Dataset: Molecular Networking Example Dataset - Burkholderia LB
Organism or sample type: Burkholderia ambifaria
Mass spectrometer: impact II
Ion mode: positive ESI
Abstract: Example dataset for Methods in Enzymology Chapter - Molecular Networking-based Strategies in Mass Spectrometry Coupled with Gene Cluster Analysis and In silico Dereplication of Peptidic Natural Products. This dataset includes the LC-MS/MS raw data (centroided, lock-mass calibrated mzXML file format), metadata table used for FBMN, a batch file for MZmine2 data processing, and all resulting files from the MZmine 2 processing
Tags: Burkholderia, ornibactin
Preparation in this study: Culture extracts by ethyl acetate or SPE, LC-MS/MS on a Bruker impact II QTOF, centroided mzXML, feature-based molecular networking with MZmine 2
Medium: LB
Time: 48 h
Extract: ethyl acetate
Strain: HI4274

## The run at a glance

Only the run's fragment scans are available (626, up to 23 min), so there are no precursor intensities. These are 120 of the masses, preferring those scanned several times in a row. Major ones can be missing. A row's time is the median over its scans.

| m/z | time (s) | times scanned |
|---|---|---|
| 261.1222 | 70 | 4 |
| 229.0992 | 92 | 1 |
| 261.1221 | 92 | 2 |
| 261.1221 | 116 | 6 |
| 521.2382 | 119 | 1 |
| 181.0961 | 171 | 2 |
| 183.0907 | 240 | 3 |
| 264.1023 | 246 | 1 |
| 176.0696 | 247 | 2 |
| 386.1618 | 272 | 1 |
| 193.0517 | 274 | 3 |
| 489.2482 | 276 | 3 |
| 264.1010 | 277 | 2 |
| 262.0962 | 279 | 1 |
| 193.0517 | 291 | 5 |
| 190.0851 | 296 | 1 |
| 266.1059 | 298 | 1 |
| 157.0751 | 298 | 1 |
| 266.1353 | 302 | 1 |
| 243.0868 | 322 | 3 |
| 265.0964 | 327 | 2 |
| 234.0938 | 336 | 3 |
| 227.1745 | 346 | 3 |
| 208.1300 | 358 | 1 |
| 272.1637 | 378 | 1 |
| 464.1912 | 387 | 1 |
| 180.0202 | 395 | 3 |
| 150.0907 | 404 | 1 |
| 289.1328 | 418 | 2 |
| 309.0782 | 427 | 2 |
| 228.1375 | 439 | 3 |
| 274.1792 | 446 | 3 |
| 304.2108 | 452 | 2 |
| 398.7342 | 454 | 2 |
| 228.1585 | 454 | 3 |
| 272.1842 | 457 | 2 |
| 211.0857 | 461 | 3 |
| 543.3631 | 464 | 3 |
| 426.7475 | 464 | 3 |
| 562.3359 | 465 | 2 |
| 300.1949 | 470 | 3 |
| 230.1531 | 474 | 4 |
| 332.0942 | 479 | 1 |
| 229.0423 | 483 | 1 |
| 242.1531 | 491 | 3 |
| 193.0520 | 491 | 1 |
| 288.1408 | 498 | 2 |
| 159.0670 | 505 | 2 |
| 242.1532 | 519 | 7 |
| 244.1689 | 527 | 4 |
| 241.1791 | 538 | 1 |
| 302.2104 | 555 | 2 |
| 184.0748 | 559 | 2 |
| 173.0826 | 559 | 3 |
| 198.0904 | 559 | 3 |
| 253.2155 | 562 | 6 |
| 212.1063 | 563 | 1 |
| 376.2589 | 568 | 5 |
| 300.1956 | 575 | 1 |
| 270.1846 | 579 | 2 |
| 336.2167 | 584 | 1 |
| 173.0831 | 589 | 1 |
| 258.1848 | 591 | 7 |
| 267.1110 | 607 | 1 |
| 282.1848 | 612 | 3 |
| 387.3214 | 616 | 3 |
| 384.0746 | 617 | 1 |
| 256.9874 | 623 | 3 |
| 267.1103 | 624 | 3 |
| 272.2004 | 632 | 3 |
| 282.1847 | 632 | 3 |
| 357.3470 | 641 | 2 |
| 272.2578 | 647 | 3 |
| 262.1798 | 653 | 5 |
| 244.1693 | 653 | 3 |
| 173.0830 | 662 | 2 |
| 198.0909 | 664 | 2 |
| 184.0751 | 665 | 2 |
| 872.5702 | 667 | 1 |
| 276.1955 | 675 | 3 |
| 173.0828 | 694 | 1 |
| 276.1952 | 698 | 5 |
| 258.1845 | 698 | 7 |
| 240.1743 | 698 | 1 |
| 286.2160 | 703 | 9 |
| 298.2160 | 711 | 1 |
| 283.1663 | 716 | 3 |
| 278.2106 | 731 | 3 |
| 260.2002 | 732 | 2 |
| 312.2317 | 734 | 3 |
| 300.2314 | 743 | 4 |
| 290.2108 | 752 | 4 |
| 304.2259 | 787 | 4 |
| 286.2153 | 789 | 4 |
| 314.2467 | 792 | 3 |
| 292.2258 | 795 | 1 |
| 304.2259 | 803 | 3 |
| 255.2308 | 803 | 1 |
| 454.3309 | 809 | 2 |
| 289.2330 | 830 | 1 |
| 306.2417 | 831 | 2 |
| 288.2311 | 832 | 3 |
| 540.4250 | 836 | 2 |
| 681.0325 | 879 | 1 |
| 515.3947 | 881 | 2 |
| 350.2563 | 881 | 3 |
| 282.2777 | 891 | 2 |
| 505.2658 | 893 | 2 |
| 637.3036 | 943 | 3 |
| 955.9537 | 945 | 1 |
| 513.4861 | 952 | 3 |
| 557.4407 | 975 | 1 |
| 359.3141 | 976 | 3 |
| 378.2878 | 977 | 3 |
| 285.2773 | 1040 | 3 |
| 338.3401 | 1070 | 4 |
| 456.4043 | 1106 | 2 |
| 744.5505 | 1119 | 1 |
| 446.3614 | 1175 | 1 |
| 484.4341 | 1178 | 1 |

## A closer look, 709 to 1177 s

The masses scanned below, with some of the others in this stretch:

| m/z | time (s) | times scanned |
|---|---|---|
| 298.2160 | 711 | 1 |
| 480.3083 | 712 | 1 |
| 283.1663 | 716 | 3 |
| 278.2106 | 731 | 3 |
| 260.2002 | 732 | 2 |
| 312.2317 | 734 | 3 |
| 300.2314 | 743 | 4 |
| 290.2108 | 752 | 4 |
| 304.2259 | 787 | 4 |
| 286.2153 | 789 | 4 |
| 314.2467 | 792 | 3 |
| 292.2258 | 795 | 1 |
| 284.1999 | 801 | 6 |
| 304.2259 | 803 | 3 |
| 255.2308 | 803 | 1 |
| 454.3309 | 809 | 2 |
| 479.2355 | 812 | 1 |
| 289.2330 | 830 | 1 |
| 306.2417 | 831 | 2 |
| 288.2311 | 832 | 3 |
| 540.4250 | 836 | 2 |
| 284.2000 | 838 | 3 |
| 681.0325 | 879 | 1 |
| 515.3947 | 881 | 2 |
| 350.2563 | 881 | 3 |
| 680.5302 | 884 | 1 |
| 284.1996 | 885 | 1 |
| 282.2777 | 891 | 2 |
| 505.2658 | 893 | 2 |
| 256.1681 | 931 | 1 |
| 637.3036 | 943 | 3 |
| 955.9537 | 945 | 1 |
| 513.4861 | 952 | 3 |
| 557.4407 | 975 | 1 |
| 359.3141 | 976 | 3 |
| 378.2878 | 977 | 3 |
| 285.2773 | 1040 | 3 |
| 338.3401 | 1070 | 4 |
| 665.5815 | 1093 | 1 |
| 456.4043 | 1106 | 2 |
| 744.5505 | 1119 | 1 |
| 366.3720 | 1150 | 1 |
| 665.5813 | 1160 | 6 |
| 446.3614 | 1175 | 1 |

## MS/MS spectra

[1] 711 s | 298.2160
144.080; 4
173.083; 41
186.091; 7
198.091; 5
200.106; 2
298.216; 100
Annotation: Ion C20H28NO+, likely [M+H]+ of C20H27NO; structure open. (p = 0.99). Likely class: Quinolines and derivatives.
Assigned peaks:
- 144.080 = C10H10N+ (loss of C10H18O)
- 173.083 = C11H11NO+•
- 186.091 = C12H12NO+ (loss of C8H16)
- 198.091 = C13H12NO+ (loss of C7H16)
- 200.106 = C13H14NO+ (loss of C7H14)
- 298.216 = precursor
Candidates for C20H27NO [M+H]+, with the chance of each:
- 0.12 2-[(E)-dec-1-enyl]-1-methylquinolin-4-one, CCCCCCCCC=Cc1cc(=O)c2ccccc2n1C
- 0.07 3-ethyl-2-non-1-enyl-1H-quinolin-4-one, CCCCCCCC=Cc1[nH]c2ccccc2c(=O)c1CC
- 0.05 2-dec-2-enyl-3-methyl-1H-quinolin-4-one, CCCCCCCC=CCc1[nH]c2ccccc2c(=O)c1C (in silico)
- 0.76 none of these

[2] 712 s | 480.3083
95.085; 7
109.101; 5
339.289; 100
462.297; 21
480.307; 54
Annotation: Probably LPE 18:1, C23H46NO7P, as [M+H]+. (p = 0.82).
Assigned peaks:
- 95.085 = C7H11+
- 109.101 = C8H13+
- 339.289 = C21H39O3+ (loss of C2H8NO4P)
- 462.297 = C23H45NO6P+ (loss of H2O)
- 480.307 = precursor

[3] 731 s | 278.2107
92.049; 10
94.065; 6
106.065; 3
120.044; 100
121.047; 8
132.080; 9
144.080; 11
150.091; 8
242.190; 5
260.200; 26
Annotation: Ion C17H28NO2+, likely [M+H]+ of C17H27NO2; structure open. (p = 1.00). Likely class: Organooxygen compounds.
Assigned peaks:
- 92.049 = C6H6N+ (loss of C11H22O2)
- 94.065 = C6H8N+ (loss of C11H20O2)
- 120.044 = C7H6NO+ (loss of C10H22O)
- 132.080 = C9H10N+ (loss of C8H18O2)
- 144.080 = C10H10N+
- 150.091 = C9H12NO+ (loss of C8H16O)
- 242.190 = C17H24N+ (loss of 2 H2O)
- 260.200 = C17H26NO+ (loss of H2O)
Candidates for C17H27NO2 [M+H]+, with the chance of each:
- 0.15 CCCCCCCC(O)C(C)C(=O)c1ccccc1N (in silico)
- 0.85 none of these

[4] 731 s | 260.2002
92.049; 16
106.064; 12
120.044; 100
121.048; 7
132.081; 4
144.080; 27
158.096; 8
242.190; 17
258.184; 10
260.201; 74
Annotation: Elutes with scan 3, and the two masses fit one molecule, C17H27NO2, as [M+H]+ there and [M+H-H2O]+ here. So this ion is probably C17H26NO+.
Assigned peaks:
- 92.049 = C6H6N+ (loss of C11H20O)
- 106.064 = C7H8N+ (loss of C10H18O)
- 120.044 = C7H6NO+ (loss of C10H20)
- 144.080 = C10H10N+ (loss of C7H16O)
- 158.096 = C11H12N+ (loss of C6H14O)
- 242.190 = C17H24N+ (loss of H2O)
- 260.201 = precursor

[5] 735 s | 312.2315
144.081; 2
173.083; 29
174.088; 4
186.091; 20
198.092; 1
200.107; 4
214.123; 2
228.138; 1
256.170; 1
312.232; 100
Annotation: Tentatively CCCCCCCCC=CCc1[nH]c2ccccc2c(=O)c1C or a related isomer (C21H29NO, [M+H]+). (p = 0.55). Likely class: Quinolines and derivatives.
Assigned peaks:
- 144.081 = C10H10N+ (loss of C11H20O)
- 173.083 = C11H11NO+•
- 186.091 = C12H12NO+ (loss of C9H18)
- 200.107 = C13H14NO+ (loss of C8H16)
- 214.123 = C14H16NO+ (loss of C7H14)
- 228.138 = C15H18NO+ (loss of C6H12)
- 312.232 = precursor

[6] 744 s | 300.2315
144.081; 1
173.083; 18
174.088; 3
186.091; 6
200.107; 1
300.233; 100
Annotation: Ion C20H30NO+, likely [M+H]+ of C20H29NO; structure open. (p = 0.99). Likely class: Quinolines and derivatives.
Assigned peaks:
- 144.081 = C10H10N+ (loss of C10H20O)
- 173.083 = C11H11NO+•
- 186.091 = C12H12NO+ (loss of C8H18)
- 200.107 = C13H14NO+ (loss of C7H16)
- 300.233 = precursor
Candidates for C20H29NO [M+H]+, with the chance of each:
- 0.14 1-methyl-2-n-decylquinolin-4(1h)-one, CCCCCCCCCCc1cc(=O)c2ccccc2n1C
- 0.86 none of these

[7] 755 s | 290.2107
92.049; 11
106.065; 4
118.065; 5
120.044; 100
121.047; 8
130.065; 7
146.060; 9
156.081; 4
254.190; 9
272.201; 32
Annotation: Ion C18H28NO2+, likely [M+H]+ of C18H27NO2; structure open. (p = 0.82).
Assigned peaks:
- 92.049 = C6H6N+ (loss of C12H22O2)
- 106.065 = C7H8N+ (loss of C11H20O2)
- 118.065 = C8H8N+ (loss of C10H20O2)
- 120.044 = C7H6NO+ (loss of C11H22O)
- 130.065 = C9H8N+ (loss of C9H20O2)
- 146.060 = C9H8NO+ (loss of C9H20O)
- 254.190 = C18H24N+ (loss of 2 H2O)
- 272.201 = C18H26NO+ (loss of H2O)

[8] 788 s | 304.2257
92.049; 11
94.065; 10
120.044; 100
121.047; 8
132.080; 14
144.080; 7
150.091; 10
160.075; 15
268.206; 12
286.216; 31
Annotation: Composition C19H30NO2+; not identified further. (p = 1.00). Likely class: Organooxygen compounds.
Assigned peaks:
- 92.049 = C6H6N+
- 94.065 = C6H8N+
- 120.044 = C7H6NO+ (loss of C12H24O)
- 132.080 = C9H10N+ (loss of C10H20O2)
- 144.080 = C10H10N+ (loss of C9H20O2)
- 150.091 = C9H12NO+ (loss of C10H18O)
- 160.075 = C10H10NO+ (loss of C9H20O)
- 268.206 = C19H26N+ (loss of 2 H2O)
- 286.216 = C19H28NO+ (loss of H2O)

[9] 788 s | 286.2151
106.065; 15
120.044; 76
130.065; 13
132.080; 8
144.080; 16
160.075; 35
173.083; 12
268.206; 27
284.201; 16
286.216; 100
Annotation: Composition C19H28NO+; not identified further. (p = 1.00).
Assigned peaks:
- 106.065 = C7H8N+ (loss of C12H20O)
- 120.044 = C7H6NO+ (loss of C12H22)
- 130.065 = C9H8N+ (loss of C10H20O)
- 132.080 = C9H10N+ (loss of C10H18O)
- 144.080 = C10H10N+ (loss of C9H18O)
- 160.075 = C10H10NO+ (loss of C9H18)
- 173.083 = C11H11NO+•
- 268.206 = C19H26N+ (loss of H2O)
- 286.216 = precursor

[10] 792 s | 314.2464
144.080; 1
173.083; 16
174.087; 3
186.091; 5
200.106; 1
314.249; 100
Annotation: Tentatively 3-methyl-2-undecyl-1H-quinolin-4-one, CCCCCCCCCCCc1[nH]c2ccccc2c(=O)c1C or a related isomer (C21H31NO, [M+H]+). (p = 0.60). Likely class: Quinolines and derivatives.
Assigned peaks:
- 144.080 = C10H10N+ (loss of C11H22O)
- 173.083 = C11H11NO+•
- 186.091 = C12H12NO+ (loss of C9H20)
- 200.106 = C13H14NO+ (loss of C8H18)
- 314.249 = precursor

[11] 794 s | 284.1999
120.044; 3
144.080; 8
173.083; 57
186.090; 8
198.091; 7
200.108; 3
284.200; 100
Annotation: [M+H]+ of C19H25NO; best candidate, uncertain: 3-methyl-2-[(E)-non-2-enyl]-1H-quinolin-4-one, CCCCCCC=CCc1[nH]c2ccccc2c(=O)c1C. (p = 0.59). Likely class: Quinolines and derivatives.
Assigned peaks:
- 120.044 = C7H6NO+ (loss of C12H20)
- 144.080 = C10H10N+ (loss of C9H16O)
- 173.083 = C11H11NO+•
- 186.090 = C12H12NO+ (loss of C7H14)
- 198.091 = C13H12NO+ (loss of C6H14)
- 284.200 = precursor
Candidates for C19H25NO [M+H]+, with the chance of each:
- 0.59 3-methyl-2-[(E)-non-2-enyl]-1H-quinolin-4-one, CCCCCCC=CCc1[nH]c2ccccc2c(=O)c1C
- 0.06 2-methyl-3-[(Z)-non-2-enyl]-1H-quinolin-4-one, CCCCCCC=CCc1c(C)[nH]c2ccccc2c1=O
- 0.35 none of these

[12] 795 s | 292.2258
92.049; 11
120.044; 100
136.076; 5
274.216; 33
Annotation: Ion C18H30NO2+, likely [M+H]+ of C18H29NO2; structure open. (p = 0.99). Likely class: Organooxygen compounds.
Assigned peaks:
- 92.049 = C6H6N+
- 120.044 = C7H6NO+ (loss of C11H24O)
- 136.076 = C8H10NO+ (loss of C10H20O)
- 274.216 = C18H28NO+ (loss of H2O)
Candidates for C18H29NO2 [M+H]+, with the chance of each:
- 0.20 CCCCCCCCCC(O)CC(=O)c1ccccc1N (in silico)
- 0.80 none of these

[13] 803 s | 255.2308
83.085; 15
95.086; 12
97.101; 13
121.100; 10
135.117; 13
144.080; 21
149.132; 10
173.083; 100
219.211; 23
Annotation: Best ion formula, uncertain: C16H31O2+. Some main peaks are unassigned, so the spectrum may be mixed.

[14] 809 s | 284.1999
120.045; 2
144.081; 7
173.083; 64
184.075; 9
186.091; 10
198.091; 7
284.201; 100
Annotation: [M+H]+ of C19H25NO; best candidate, uncertain: 3-methyl-2-[(E)-non-2-enyl]-1H-quinolin-4-one, CCCCCCC=CCc1[nH]c2ccccc2c(=O)c1C. (p = 0.60). Likely class: Quinolines and derivatives.
Assigned peaks:
- 144.081 = C10H10N+ (loss of C9H16O)
- 173.083 = C11H11NO+•
- 184.075 = C12H10NO+ (loss of C7H16)
- 186.091 = C12H12NO+ (loss of C7H14)
- 198.091 = C13H12NO+ (loss of C6H14)
- 284.201 = precursor
Candidates for C19H25NO [M+H]+, with the chance of each:
- 0.60 3-methyl-2-[(E)-non-2-enyl]-1H-quinolin-4-one, CCCCCCC=CCc1[nH]c2ccccc2c(=O)c1C
- 0.06 2-methyl-3-[(Z)-non-2-enyl]-1H-quinolin-4-one, CCCCCCC=CCc1c(C)[nH]c2ccccc2c1=O
- 0.34 none of these

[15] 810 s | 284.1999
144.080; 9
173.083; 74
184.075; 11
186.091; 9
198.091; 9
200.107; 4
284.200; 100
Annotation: [M+H]+ of C19H25NO; best candidate, uncertain: 3-methyl-2-[(E)-non-2-enyl]-1H-quinolin-4-one, CCCCCCC=CCc1[nH]c2ccccc2c(=O)c1C. (p = 0.61). Likely class: Quinolines and derivatives.
Assigned peaks:
- 144.080 = C10H10N+ (loss of C9H16O)
- 173.083 = C11H11NO+•
- 184.075 = C12H10NO+ (loss of C7H16)
- 186.091 = C12H12NO+ (loss of C7H14)
- 198.091 = C13H12NO+ (loss of C6H14)
- 200.107 = C13H14NO+ (loss of C6H12)
- 284.200 = precursor
Candidates for C19H25NO [M+H]+, with the chance of each:
- 0.61 3-methyl-2-[(E)-non-2-enyl]-1H-quinolin-4-one, CCCCCCC=CCc1[nH]c2ccccc2c(=O)c1C
- 0.06 2-methyl-3-[(Z)-non-2-enyl]-1H-quinolin-4-one, CCCCCCC=CCc1c(C)[nH]c2ccccc2c1=O
- 0.33 none of these

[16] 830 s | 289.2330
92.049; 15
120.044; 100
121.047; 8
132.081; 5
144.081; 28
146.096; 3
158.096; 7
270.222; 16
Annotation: Best ion formula, uncertain: C19H30NO+. What was isolated is the M+1 isotope of that ion. (p = 0.72)

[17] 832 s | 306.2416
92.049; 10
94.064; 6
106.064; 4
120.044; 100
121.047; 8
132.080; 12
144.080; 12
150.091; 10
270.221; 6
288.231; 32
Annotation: Composition C19H32NO2+; not identified further. (p = 1.00).
Assigned peaks:
- 92.049 = C6H6N+
- 94.064 = C6H8N+
- 106.064 = C7H8N+
- 120.044 = C7H6NO+ (loss of C12H26O)
- 132.080 = C9H10N+ (loss of C10H22O2)
- 144.080 = C10H10N+
- 150.091 = C9H12NO+ (loss of C10H20O)
- 270.221 = C19H28N+ (loss of 2 H2O)
- 288.231 = C19H30NO+ (loss of H2O)

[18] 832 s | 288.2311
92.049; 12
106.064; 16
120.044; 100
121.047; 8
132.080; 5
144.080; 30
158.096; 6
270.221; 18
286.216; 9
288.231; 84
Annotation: Composition C19H30NO+; not identified further. (p = 0.99).
Assigned peaks:
- 92.049 = C6H6N+ (loss of C13H24O)
- 106.064 = C7H8N+ (loss of C12H22O)
- 120.044 = C7H6NO+ (loss of C12H24)
- 132.080 = C9H10N+ (loss of C10H20O)
- 144.080 = C10H10N+ (loss of C9H20O)
- 158.096 = C11H12N+ (loss of C8H18O)
- 270.221 = C19H28N+ (loss of H2O)
- 288.231 = precursor

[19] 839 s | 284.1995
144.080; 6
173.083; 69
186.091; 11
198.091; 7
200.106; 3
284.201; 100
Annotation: Ion C19H26NO+, likely [M+H]+ of C19H25NO; structure open. (p = 0.99). Likely class: Quinolines and derivatives.
Assigned peaks:
- 144.080 = C10H10N+ (loss of C9H16O)
- 173.083 = C11H11NO+•
- 186.091 = C12H12NO+ (loss of C7H14)
- 198.091 = C13H12NO+ (loss of C6H14)
- 200.106 = C13H14NO+ (loss of C6H12)
- 284.201 = precursor
Candidates for C19H25NO [M+H]+, with the chance of each:
- 0.48 3-methyl-2-[(E)-non-2-enyl]-1H-quinolin-4-one, CCCCCCC=CCc1[nH]c2ccccc2c(=O)c1C
- 0.52 none of these

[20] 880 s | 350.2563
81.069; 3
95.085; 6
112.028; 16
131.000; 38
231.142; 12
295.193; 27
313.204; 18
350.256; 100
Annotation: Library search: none. Formula: undetermined. Low-mass fragments fit 95.085 C7H11+, 81.069 C6H9+.

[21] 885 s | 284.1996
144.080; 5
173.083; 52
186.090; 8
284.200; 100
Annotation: Ion C19H26NO+, likely [M+H]+ of C19H25NO; structure open. (p = 0.99). Likely class: Quinolines and derivatives.
Assigned peaks:
- 144.080 = C10H10N+ (loss of C9H16O)
- 173.083 = C11H11NO+•
- 186.090 = C12H12NO+ (loss of C7H14)
- 284.200 = precursor
Candidates for C19H25NO [M+H]+, with the chance of each:
- 0.48 3-methyl-2-[(E)-non-2-enyl]-1H-quinolin-4-one, CCCCCCC=CCc1[nH]c2ccccc2c(=O)c1C
- 0.52 none of these

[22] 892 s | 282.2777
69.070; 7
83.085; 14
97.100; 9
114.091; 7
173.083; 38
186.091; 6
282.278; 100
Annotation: Composition C18H36NO+; not identified further.

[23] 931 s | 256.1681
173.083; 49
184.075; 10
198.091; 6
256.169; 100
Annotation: Composition C17H22NO+; not identified further. (p = 1.00). Likely class: Quinolines and derivatives.
Assigned peaks:
- 173.083 = C11H11NO+•
- 184.075 = C12H10NO+ (loss of C5H12)
- 198.091 = C13H12NO+ (loss of C4H10)
- 256.169 = precursor

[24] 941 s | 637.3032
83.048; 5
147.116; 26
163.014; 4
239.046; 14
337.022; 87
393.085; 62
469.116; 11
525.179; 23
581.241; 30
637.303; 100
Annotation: [M+H]+ of C33H50O8P2; best candidate, uncertain: CC(C)(C)c1ccc(OP2(=O)OCC3(CO2)COP(=O)(Oc2ccc(C(C)(C)C)cc2C(C)(C)C)OC3)c(C(C)(C)C)c1. (p = 0.63).
Assigned peaks:
- 83.048 = C5H7O+
- 147.116 = C11H15+
- 163.014 = C5H8O4P+
- 239.046 = C11H12O4P+
- 337.022 = C11H15O8P2+
- 393.085 = C15H23O8P2+
- 469.116 = C21H27O8P2+ (loss of C12H24)
- 525.179 = C25H35O8P2+ (loss of C8H16)
- 581.241 = C29H43O8P2+ (loss of C4H8)
- 637.303 = precursor
Candidates for C33H50O8P2 [M+H]+, with the chance of each:
- 0.63 CC(C)(C)c1ccc(OP2(=O)OCC3(CO2)COP(=O)(Oc2ccc(C(C)(C)C)cc2C(C)(C)C)OC3)c(C(C)(C)C)c1
- 0.37 none of these

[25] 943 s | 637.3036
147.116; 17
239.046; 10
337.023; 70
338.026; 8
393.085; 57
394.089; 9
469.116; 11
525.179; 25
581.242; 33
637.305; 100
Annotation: Best ion formula, uncertain: C33H51O8P2+. (p = 0.58).
Assigned peaks:
- 147.116 = C11H15+
- 239.046 = C11H12O4P+
- 337.023 = C11H15O8P2+
- 393.085 = C15H23O8P2+
- 469.116 = C21H27O8P2+ (loss of C12H24)
- 525.179 = C25H35O8P2+ (loss of C8H16)
- 581.242 = C29H43O8P2+ (loss of C4H8)
- 637.305 = precursor
Candidates for C33H50O8P2 [M+H]+, with the chance of each:
- 0.47 CC(C)(C)c1ccc(OP2(=O)OCC3(CO2)COP(=O)(Oc2ccc(C(C)(C)C)cc2C(C)(C)C)OC3)c(C(C)(C)C)c1
- 0.53 none of these

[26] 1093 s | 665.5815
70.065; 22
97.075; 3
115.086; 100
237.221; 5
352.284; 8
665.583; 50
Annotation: Ion C40H77N2O5+, likely [M+H]+ of C40H76N2O5; structure open. (p = 0.80).
Assigned peaks:
- 70.065 = C4H8N+
- 115.086 = C5H11N2O+
- 237.221 = C16H29O+
- 352.284 = C21H38NO3+
- 665.583 = precursor
Candidates for C40H76N2O5 [M+H]+, with the chance of each:
- 0.11 CCCCCCCCCC=CCCCCCCCC(=O)OC(CCCCCCCC)CCCCCCC(=O)NC(CCCN)C(=O)O
- 0.10 CCCCCCCCCCCCCC(CC(=O)NC(CCCN)C(=O)O)OC(=O)CCCCCCCCCC1CC1CCCCCC
- 0.08 CCCCCCC=CCCCCCCCC(=O)OC(CCCCCCCCCC)CCCCCCCC(=O)NC(CCCN)C(=O)O
- 0.03 CCCCCCCCC=CCCCC(CCCCCCCC(=O)NC(CCCN)C(=O)O)OC(=O)CCCCCCCCCCCC
- 0.68 none of these

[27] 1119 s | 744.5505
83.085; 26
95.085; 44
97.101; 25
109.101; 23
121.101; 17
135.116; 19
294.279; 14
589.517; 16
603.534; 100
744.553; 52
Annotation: phosphatidylethanolamine; PE 36:2; C41H78NO8P; [M+H]+. Only the total of carbons and double bonds is known.
Assigned peaks:
- 83.085 = C6H11+
- 95.085 = C7H11+
- 97.101 = C7H13+
- 109.101 = C8H13+
- 121.101 = C9H13+
- 135.116 = C10H15+
- 294.279 = C19H36NO+
- 589.517 = C38H69O4+ (loss of C3H10NO4P)
- 603.534 = C39H71O4+ (loss of C2H8NO4P)
- 744.553 = precursor

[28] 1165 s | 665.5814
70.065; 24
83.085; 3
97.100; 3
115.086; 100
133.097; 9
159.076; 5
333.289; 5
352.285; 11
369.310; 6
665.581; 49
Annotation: Tentatively CCCCCCCCCC=CCCCCCCCCCC(=O)OC(CCCCCC)CCCCCCC(=O)NC(CCCN)C(=O)O or a related isomer (C40H76N2O5, [M+H]+). (p = 0.53). Likely class: Carboxylic acids and derivatives.
Assigned peaks:
- 70.065 = C4H8N+
- 115.086 = C5H11N2O+
- 133.097 = C5H13N2O2+
- 159.076 = C6H11N2O3+
- 333.289 = C21H37N2O+
- 352.285 = C21H38NO3+
- 369.310 = C21H41N2O3+
- 665.581 = precursor

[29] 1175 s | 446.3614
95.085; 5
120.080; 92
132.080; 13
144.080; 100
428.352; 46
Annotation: Ion C28H48NO3+, likely [M+H]+ of C28H47NO3; structure open. (p = 0.78).
Assigned peaks:
- 95.085 = C7H11+
- 120.080 = C8H10N+
- 132.080 = C9H10N+
- 144.080 = C10H10N+
- 428.352 = C28H46NO2+ (loss of H2O)

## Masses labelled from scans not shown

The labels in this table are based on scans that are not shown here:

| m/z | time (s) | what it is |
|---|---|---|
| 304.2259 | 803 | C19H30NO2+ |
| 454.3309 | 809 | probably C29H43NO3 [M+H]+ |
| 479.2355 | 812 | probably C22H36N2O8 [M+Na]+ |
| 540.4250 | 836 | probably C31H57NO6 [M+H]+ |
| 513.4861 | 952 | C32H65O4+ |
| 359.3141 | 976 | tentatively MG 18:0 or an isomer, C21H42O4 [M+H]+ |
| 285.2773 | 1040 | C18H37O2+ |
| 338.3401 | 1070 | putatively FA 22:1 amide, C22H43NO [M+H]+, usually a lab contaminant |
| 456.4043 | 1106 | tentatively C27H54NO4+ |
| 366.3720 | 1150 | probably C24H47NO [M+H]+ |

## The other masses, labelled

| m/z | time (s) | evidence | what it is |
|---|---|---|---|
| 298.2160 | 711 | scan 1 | probably C20H27NO [M+H]+ |
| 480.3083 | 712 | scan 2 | likely LPE 18:1, C23H46NO7P [M+H]+ |
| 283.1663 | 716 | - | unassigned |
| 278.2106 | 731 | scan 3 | probably C17H27NO2 [M+H]+ |
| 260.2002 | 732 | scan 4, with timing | probably [M+H-H2O]+ of the molecule that gives 278.2106 (C17H27NO2) |
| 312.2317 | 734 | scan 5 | tentatively CCCCCCCCC=CCc1[nH]c2ccccc2c(=O)c1C or an isomer, C21H29NO [M+H]+ |
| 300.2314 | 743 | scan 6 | probably C20H29NO [M+H]+ |
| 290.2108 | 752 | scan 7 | probably C18H27NO2 [M+H]+ |
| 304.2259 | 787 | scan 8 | C19H30NO2+ |
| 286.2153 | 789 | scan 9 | C19H28NO+ |
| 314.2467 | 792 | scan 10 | tentatively 3-methyl-2-undecyl-1H-quinolin-4-one or an isomer, C21H31NO [M+H]+ |
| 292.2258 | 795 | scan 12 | probably C18H29NO2 [M+H]+ |
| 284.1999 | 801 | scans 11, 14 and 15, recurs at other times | tentatively 3-methyl-2-[(E)-non-2-enyl]-1H-quinolin-4-one, C19H25NO [M+H]+ (perhaps background, or a peak's tail) |
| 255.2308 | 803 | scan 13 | tentatively C16H31O2+ (the spectrum may be mixed) |
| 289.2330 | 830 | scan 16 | perhaps an isotope peak of C19H30NO+ |
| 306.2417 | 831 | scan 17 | C19H32NO2+ |
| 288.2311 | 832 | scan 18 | C19H30NO+ |
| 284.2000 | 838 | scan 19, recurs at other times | probably C19H25NO [M+H]+ (perhaps background, or a peak's tail) |
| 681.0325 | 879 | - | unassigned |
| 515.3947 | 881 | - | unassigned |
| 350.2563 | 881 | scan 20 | unassigned |
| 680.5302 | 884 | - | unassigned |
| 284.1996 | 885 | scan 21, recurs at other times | probably C19H25NO [M+H]+ (perhaps background, or a peak's tail) |
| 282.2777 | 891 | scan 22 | probably C18H36NO+ |
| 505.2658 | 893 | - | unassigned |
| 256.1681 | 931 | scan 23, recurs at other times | C17H22NO+ (perhaps background, or a peak's tail) |
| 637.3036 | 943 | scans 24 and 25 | tentatively CC(C)(C)c1ccc(OP2(=O)OCC3(CO2)COP(=O)(Oc2ccc(C(C)(C)C)cc2C(C)(C)C)OC3)c(C(C)(C)C)c1, C33H50O8P2 [M+H]+, usually a lab contaminant |
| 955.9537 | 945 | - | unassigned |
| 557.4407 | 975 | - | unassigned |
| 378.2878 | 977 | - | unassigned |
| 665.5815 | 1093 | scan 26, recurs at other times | probably C40H76N2O5 [M+H]+ (perhaps background, or a peak's tail) |
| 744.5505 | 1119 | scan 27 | PE 36:2, C41H78NO8P [M+H]+ |
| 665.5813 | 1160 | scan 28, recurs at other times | tentatively CCCCCCCCCC=CCCCCCCCCCC(=O)OC(CCCCCC)CCCCCCC(=O)NC(CCCN)C(=O)O or an isomer, C40H76N2O5 [M+H]+ (perhaps background, or a peak's tail) |
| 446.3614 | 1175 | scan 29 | probably C28H47NO3 [M+H]+ |

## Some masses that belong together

- At 731 s, 2 masses probably come from one molecule, C17H27NO2: 278.2106 [M+H]+ and 260.2002 [M+H-H2O]+.